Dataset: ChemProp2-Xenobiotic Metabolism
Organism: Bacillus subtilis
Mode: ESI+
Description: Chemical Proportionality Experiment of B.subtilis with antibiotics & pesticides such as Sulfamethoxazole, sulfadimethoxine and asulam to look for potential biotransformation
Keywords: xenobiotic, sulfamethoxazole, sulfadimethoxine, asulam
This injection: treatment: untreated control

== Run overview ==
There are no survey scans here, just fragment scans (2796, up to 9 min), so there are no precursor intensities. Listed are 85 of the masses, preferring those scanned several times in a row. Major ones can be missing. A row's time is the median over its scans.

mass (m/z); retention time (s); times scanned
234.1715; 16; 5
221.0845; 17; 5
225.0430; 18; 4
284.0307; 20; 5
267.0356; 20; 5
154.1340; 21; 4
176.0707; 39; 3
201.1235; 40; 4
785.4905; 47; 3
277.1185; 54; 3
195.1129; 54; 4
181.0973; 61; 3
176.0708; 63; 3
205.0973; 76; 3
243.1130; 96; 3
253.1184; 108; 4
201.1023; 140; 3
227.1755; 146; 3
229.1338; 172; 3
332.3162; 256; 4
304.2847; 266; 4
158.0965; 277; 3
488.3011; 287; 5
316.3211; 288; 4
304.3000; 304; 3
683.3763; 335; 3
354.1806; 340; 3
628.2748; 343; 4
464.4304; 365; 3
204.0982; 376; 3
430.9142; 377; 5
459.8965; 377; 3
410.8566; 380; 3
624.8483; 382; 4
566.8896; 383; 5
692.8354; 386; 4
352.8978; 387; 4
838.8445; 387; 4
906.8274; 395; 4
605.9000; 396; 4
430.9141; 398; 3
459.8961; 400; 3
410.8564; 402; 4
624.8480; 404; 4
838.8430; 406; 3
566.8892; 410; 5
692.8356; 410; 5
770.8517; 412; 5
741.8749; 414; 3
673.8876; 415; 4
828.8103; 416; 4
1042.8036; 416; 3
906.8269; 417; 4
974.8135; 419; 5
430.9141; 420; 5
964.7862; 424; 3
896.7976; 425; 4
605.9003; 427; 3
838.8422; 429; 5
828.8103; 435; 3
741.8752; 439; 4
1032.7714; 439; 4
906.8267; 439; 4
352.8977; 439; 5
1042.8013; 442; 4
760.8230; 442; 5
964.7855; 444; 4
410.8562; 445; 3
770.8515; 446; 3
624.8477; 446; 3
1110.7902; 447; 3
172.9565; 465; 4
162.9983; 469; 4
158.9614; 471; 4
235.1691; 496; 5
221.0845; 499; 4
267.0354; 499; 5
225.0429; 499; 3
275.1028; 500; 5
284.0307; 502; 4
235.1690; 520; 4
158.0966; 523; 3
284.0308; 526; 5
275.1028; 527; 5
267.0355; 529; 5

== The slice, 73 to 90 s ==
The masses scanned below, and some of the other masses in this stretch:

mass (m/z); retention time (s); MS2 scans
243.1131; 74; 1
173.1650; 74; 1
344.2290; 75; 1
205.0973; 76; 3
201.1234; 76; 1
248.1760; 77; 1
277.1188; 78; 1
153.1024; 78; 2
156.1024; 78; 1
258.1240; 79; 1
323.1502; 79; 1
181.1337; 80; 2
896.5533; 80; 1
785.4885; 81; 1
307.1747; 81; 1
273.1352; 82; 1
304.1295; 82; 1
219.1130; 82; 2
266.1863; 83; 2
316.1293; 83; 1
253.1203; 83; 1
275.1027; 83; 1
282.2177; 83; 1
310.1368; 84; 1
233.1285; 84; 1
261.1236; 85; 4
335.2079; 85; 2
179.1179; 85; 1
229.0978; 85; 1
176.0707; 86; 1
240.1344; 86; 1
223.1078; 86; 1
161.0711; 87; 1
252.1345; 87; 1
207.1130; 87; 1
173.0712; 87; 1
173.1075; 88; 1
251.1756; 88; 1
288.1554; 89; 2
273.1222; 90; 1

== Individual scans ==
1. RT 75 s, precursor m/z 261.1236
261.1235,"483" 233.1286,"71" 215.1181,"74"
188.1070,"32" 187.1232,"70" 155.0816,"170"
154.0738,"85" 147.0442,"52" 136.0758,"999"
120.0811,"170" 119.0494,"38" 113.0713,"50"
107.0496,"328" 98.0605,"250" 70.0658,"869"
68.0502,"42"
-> Neutral formula C14H16N2O3 ([M+H]+); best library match cyclo(tyrosyl-prolyl), SMILES C1(Cc2ccc(O)cc2)N=C(O)C2CCCN2C1=O. (Carboxylic acids and derivatives).
Peak assignments: 70.0658 C4H8N+ pyrrolinium (proline/pyrrolidine immonium); 98.0605 C5H8NO+; 107.0496 C7H7O+ hydroxybenzyl; 113.0713 C5H9N2O+; 119.0494 C8H7O+; 136.0758 C8H10NO+ tyrosine immonium; 147.0442 C9H7O2+; 155.0816 C7H11N2O2+; 188.1070 C12H14NO+ (C2H3NO2 lost); 233.1286 C13H17N2O2+ (CO lost); 261.1235 C14H17N2O3+ (precursor)

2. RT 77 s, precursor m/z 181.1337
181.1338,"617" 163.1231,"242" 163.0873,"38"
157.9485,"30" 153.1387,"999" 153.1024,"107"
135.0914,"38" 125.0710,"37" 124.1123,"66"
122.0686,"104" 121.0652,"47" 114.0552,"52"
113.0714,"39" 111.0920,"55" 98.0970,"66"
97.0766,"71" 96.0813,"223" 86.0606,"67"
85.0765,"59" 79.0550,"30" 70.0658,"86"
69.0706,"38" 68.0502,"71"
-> Ion formula C10H17N2O+; adduct and structure open. Confidence 1.00. Likely class: Carboxylic acids and derivatives.
Peak assignments: 68.0502 C4H6N+; 70.0658 C4H8N+; 85.0765 C4H9N2+ (C6H8O lost); 86.0606 C4H8NO+ (C6H9N lost); 96.0813 C6H10N+ (C4H7NO lost); 97.0766 C5H9N2+ (C5H8O lost); 98.0970 C6H12N+ (C4H5NO lost); 111.0920 C6H11N2+ (C4H6O lost); 121.0652 C8H9O+ (C2H8N2 lost); 124.1123 C8H14N+ (C2H3NO lost); 153.1024 C8H13N2O+ (C2H4 lost); 153.1387 C9H17N2+ (CO lost); 163.1231 C10H15N2+ (H2O lost); 181.1338 C10H17N2O+ (precursor)

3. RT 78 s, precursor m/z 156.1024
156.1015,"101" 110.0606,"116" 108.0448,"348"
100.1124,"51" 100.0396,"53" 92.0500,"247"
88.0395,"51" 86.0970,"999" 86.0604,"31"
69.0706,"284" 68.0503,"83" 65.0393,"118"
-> Ion C8H14NO2+, likely [M+H]+ of C8H13NO2; structure open. Confidence 0.86.
Peak assignments: 65.0393 C5H5+ (C3H9NO2 lost); 68.0503 C4H6N+ (C4H8O2 lost); 69.0706 C5H9+ (C3H5NO2 lost); 86.0970 C5H12N+ (C3H2O2 lost); 88.0395 C3H6NO2+ (C5H8 lost); 92.0500 C6H6N+; 100.0396 C4H6NO2+ (C4H8 lost); 100.1124 C6H14N+ (C2O2 lost); 108.0448 C6H6NO+; 110.0606 C6H8NO+ (C2H6O lost); 156.1015 C8H14NO2+ (precursor)

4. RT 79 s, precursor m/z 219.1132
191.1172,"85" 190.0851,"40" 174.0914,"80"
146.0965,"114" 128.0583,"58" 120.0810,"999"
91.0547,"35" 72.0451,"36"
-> Ion formula C12H15N2O2+; adduct and structure open. Confidence 1.00. Likely class: Carboxylic acids and derivatives.
Structure candidates for C12H14N2O2 [M+H]+, most likely first: Cyclo(L-Phe-Ala), CC1NC(=O)C(Cc2ccccc2)NC1=O, p=46%; not listed, p=54%
Peak assignments: 120.0810 C8H10N+ (C4H5NO2 lost); 146.0965 C10H12N+ (C2H3NO2 lost); 174.0914 C11H12NO+ (CH3NO lost)

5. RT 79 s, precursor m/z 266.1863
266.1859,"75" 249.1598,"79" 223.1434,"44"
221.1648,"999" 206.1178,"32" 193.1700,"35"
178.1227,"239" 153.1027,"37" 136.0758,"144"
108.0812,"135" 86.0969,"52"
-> Best ion formula, uncertain: C14H24N3O2+. Confidence 0.82.
Peak assignments: 86.0969 C5H12N+; 108.0812 C7H10N+; 136.0758 C8H10NO+; 178.1227 C11H16NO+ (C3H8N2O lost); 221.1648 C13H21N2O+ (CH3NO lost); 249.1598 C14H21N2O2+ (NH3 lost); 266.1859 C14H24N3O2+ (precursor)

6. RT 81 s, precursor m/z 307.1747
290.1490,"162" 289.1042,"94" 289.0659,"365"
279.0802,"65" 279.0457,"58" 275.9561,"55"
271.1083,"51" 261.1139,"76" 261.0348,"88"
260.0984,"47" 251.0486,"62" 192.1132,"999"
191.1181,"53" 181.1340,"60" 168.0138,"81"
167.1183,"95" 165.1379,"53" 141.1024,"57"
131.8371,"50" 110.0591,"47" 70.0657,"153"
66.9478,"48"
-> Precursor loses NH3 to 290.1490. Small ions: 167.1183 C9H15N2O+, 141.1024 C7H13N2O+, 70.0657 C4H8N+. Often a marker: 70.0657 (proline immonium); isomers are possible.

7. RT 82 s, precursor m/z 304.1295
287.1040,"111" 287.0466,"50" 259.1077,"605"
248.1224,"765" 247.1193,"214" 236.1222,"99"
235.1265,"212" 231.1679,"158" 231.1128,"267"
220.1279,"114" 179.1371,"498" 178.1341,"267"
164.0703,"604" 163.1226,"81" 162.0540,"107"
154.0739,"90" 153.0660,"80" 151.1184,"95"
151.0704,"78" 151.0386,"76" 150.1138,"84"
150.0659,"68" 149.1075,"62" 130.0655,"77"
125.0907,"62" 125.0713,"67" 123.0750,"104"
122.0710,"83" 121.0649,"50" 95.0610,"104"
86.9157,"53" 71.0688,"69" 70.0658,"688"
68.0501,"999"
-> Precursor loses NH3 to 287.1040, CH3NO to 259.1077. Small ions: 153.0660 C7H9N2O2+, 149.1075 C9H13N2+, 130.0655 C9H8N+, 125.0713 C6H9N2O+, 121.0649 C8H9O+, 95.0610 C5H7N2+.

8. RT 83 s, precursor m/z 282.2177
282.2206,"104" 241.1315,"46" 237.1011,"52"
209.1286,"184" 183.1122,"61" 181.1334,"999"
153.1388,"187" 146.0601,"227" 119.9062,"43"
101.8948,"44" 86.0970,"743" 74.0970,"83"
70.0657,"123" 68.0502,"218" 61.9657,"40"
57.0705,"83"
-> Best ion formula, uncertain: C15H28N3O2+. Confidence 0.72.
Peak assignments: 57.0705 C4H9+; 68.0502 C4H6N+; 70.0657 C4H8N+; 74.0970 C4H12N+; 86.0970 C5H12N+; 146.0601 C9H8NO+; 153.1388 C9H17N2+; 181.1334 C10H17N2O+; 183.1122 C9H15N2O2+ (C6H13N lost); 209.1286 C11H17N2O2+ (C4H11N lost); 282.2206 C15H28N3O2+ (precursor)

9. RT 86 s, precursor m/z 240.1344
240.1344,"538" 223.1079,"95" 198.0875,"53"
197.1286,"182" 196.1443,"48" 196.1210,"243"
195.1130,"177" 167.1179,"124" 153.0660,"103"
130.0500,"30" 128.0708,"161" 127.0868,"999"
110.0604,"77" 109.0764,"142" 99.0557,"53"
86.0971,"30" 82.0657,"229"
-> Best ion formula, uncertain: C11H18N3O3+. Confidence 0.64.
Peak assignments: 82.0657 C5H8N+; 99.0557 C4H7N2O+; 109.0764 C6H9N2+; 110.0604 C6H8NO+; 127.0868 C6H11N2O+; 128.0708 C6H10NO2+; 153.0660 C7H9N2O2+ (C4H9NO lost); 167.1179 C9H15N2O+ (C2H3NO2 lost); 195.1130 C10H15N2O2+ (CH3NO lost); 196.1210 C10H16N2O2+•; 196.1443 C10H18N3O+ (CO2 lost); 197.1286 C10H17N2O2+ (HNCO lost); 198.0875 C8H12N3O3+ (C3H6 lost); 223.1079 C11H15N2O3+ (NH3 lost); 240.1344 C11H18N3O3+ (precursor)

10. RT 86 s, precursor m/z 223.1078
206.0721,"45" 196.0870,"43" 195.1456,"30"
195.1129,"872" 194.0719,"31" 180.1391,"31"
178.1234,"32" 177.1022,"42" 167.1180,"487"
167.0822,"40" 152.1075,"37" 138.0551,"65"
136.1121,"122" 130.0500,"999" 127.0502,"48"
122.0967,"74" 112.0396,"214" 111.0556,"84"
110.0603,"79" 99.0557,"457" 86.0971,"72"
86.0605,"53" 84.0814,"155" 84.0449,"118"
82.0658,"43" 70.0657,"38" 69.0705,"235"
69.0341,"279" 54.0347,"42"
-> Ion formula C11H15N2O3+; adduct and structure open. Confidence 0.98. Likely class: Carboxylic acids and derivatives.
Peak assignments: 54.0347 C3H4N+; 69.0341 C4H5O+; 69.0705 C5H9+; 82.0658 C5H8N+; 84.0449 C4H6NO+; 84.0814 C5H10N+; 86.0605 C4H8NO+; 86.0971 C5H12N+; 99.0557 C4H7N2O+; 110.0603 C6H8NO+; 111.0556 C5H7N2O+; 112.0396 C5H6NO2+; 122.0967 C8H12N+; 127.0502 C5H7N2O2+ (C6H8O lost); 130.0500 C5H8NO3+ (C6H7N lost); 136.1121 C9H14N+ (C2HNO3 lost); 138.0551 C7H8NO2+ (C4H7NO lost); 167.1180 C9H15N2O+ (C2O2 lost); 177.1022 C10H13N2O+ (CH2O2 lost); 195.1129 C10H15N2O2+ (CO lost)

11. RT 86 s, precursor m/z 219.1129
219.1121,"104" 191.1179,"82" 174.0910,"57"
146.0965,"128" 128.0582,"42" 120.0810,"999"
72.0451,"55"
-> Ion formula C12H15N2O2+; adduct and structure open. Confidence 1.00. Likely class: Carboxylic acids and derivatives.
Structure candidates for C12H14N2O2 [M+H]+, most likely first: Cyclo(L-Phe-Ala), CC1NC(=O)C(Cc2ccccc2)NC1=O, p=46%; not listed, p=54%
Peak assignments: 72.0451 C3H6NO+; 120.0810 C8H10N+ (C4H5NO2 lost); 146.0965 C10H12N+ (C2H3NO2 lost); 174.0910 C11H12NO+ (CH3NO lost); 191.1179 C11H15N2O+ (CO lost); 219.1121 C12H15N2O2+ (precursor)

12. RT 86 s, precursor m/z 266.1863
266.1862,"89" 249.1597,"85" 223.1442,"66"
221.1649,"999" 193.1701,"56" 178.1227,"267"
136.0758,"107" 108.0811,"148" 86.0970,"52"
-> Best ion formula, uncertain: C14H24N3O2+. Confidence 0.82.
Peak assignments: 86.0970 C5H12N+; 108.0811 C7H10N+; 136.0758 C8H10NO+; 178.1227 C11H16NO+ (C3H8N2O lost); 193.1701 C12H21N2+ (C2H3NO2 lost); 221.1649 C13H21N2O+ (CH3NO lost); 223.1442 C12H19N2O2+ (C2H5N lost); 249.1597 C14H21N2O2+ (NH3 lost); 266.1862 C14H24N3O2+ (precursor)

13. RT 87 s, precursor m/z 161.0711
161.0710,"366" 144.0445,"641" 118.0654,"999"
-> Ion C9H9N2O+, likely [M+H]+ of C9H8N2O; structure open. Confidence 1.00. Likely class: Indoles and derivatives.
Structure candidates for C9H8N2O [M+H]+, most likely first: 1H-indole-3-carboxamide, NC(=O)c1c[nH]c2ccccc12, p=19%; not listed, p=81%
Peak assignments: 118.0654 C8H8N+ (HNCO lost); 144.0445 C9H6NO+ (NH3 lost); 161.0710 C9H9N2O+ (precursor)

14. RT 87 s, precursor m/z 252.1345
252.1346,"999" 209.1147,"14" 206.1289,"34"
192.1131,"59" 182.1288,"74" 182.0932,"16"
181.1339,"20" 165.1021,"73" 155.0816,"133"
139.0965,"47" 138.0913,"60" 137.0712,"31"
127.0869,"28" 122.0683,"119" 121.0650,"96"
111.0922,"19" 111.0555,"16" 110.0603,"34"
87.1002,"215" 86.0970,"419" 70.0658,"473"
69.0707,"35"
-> Ion C12H18N3O3+, likely [M+H]+ of C12H17N3O3; structure open. Confidence 0.81.
Peak assignments: 69.0707 C5H9+; 70.0658 C4H8N+; 86.0970 C5H12N+; 110.0603 C6H8NO+; 121.0650 C8H9O+; 127.0869 C6H11N2O+; 137.0712 C7H9N2O+; 138.0913 C8H12NO+; 155.0816 C7H11N2O2+ (C5H7NO lost); 165.1021 C9H13N2O+ (C3H5NO2 lost); 181.1339 C10H17N2O+ (C2HNO2 lost); 182.1288 C9H16N3O+ (C3H2O2 lost); 192.1131 C10H14N3O+ (C2H4O2 lost); 206.1289 C11H16N3O+ (CH2O2 lost); 252.1346 C12H18N3O3+ (precursor)

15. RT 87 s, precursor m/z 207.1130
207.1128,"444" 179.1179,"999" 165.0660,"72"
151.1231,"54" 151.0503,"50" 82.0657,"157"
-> Ion formula C11H15N2O2+; adduct and structure open. Confidence 0.99.
Peak assignments: 82.0657 C5H8N+; 151.0503 C7H7N2O2+ (C4H8 lost); 151.1231 C9H15N2+ (C2O2 lost); 165.0660 C8H9N2O2+ (C3H6 lost); 179.1179 C10H15N2O+ (CO lost); 207.1128 C11H15N2O2+ (precursor)

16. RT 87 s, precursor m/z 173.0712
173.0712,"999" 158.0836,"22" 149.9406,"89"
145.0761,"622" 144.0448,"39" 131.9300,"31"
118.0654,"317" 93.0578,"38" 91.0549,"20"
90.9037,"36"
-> Ion formula C10H9N2O+; adduct and structure open. Confidence 0.98.
Peak assignments: 118.0654 C8H8N+ (C2HNO lost); 144.0448 C9H6NO+ (CH3N lost); 145.0761 C9H9N2+ (CO lost); 173.0712 C10H9N2O+ (precursor)

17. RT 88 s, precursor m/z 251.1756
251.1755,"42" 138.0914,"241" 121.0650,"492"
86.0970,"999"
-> Ion C14H23N2O2+, likely [M+H]+ of C14H22N2O2; structure open. Confidence 1.00. Likely class: Carboxylic acids and derivatives.
Peak assignments: 86.0970 C5H12N+; 121.0650 C8H9O+; 138.0914 C8H12NO+; 251.1755 C14H23N2O2+ (precursor)

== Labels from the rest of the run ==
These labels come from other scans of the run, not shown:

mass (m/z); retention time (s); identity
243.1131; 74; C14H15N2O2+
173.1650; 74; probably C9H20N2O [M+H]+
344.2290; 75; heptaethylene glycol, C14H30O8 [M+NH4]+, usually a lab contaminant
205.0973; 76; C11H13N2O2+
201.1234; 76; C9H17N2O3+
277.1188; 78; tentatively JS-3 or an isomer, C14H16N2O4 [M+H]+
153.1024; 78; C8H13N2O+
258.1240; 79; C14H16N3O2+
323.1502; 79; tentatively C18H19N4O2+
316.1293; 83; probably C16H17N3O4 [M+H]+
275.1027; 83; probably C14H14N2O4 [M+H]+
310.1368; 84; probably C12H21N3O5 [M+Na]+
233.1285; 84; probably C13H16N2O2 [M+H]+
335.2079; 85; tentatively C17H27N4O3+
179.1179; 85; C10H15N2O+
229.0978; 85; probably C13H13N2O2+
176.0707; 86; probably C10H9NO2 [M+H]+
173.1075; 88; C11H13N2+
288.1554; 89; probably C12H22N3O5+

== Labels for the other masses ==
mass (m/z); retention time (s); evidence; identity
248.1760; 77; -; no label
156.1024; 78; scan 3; probably C8H13NO2 [M+H]+
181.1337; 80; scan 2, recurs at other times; C10H17N2O+ (perhaps background, or a peak's tail)
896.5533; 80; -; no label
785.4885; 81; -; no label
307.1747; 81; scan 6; no label
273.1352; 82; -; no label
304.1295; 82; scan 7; no label
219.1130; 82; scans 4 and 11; C12H15N2O2+
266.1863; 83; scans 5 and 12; tentatively C14H24N3O2+
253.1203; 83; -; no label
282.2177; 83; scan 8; tentatively C15H28N3O2+
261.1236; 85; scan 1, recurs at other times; putatively cyclo(tyrosyl-prolyl), C14H16N2O3 [M+H]+ (perhaps background, or a peak's tail)
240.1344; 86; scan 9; tentatively C11H18N3O3+
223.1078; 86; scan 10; C11H15N2O3+
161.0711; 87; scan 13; probably C9H8N2O [M+H]+
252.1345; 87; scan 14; probably C12H17N3O3 [M+H]+
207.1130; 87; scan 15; C11H15N2O2+
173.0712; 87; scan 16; C10H9N2O+
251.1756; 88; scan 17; probably C14H22N2O2 [M+H]+
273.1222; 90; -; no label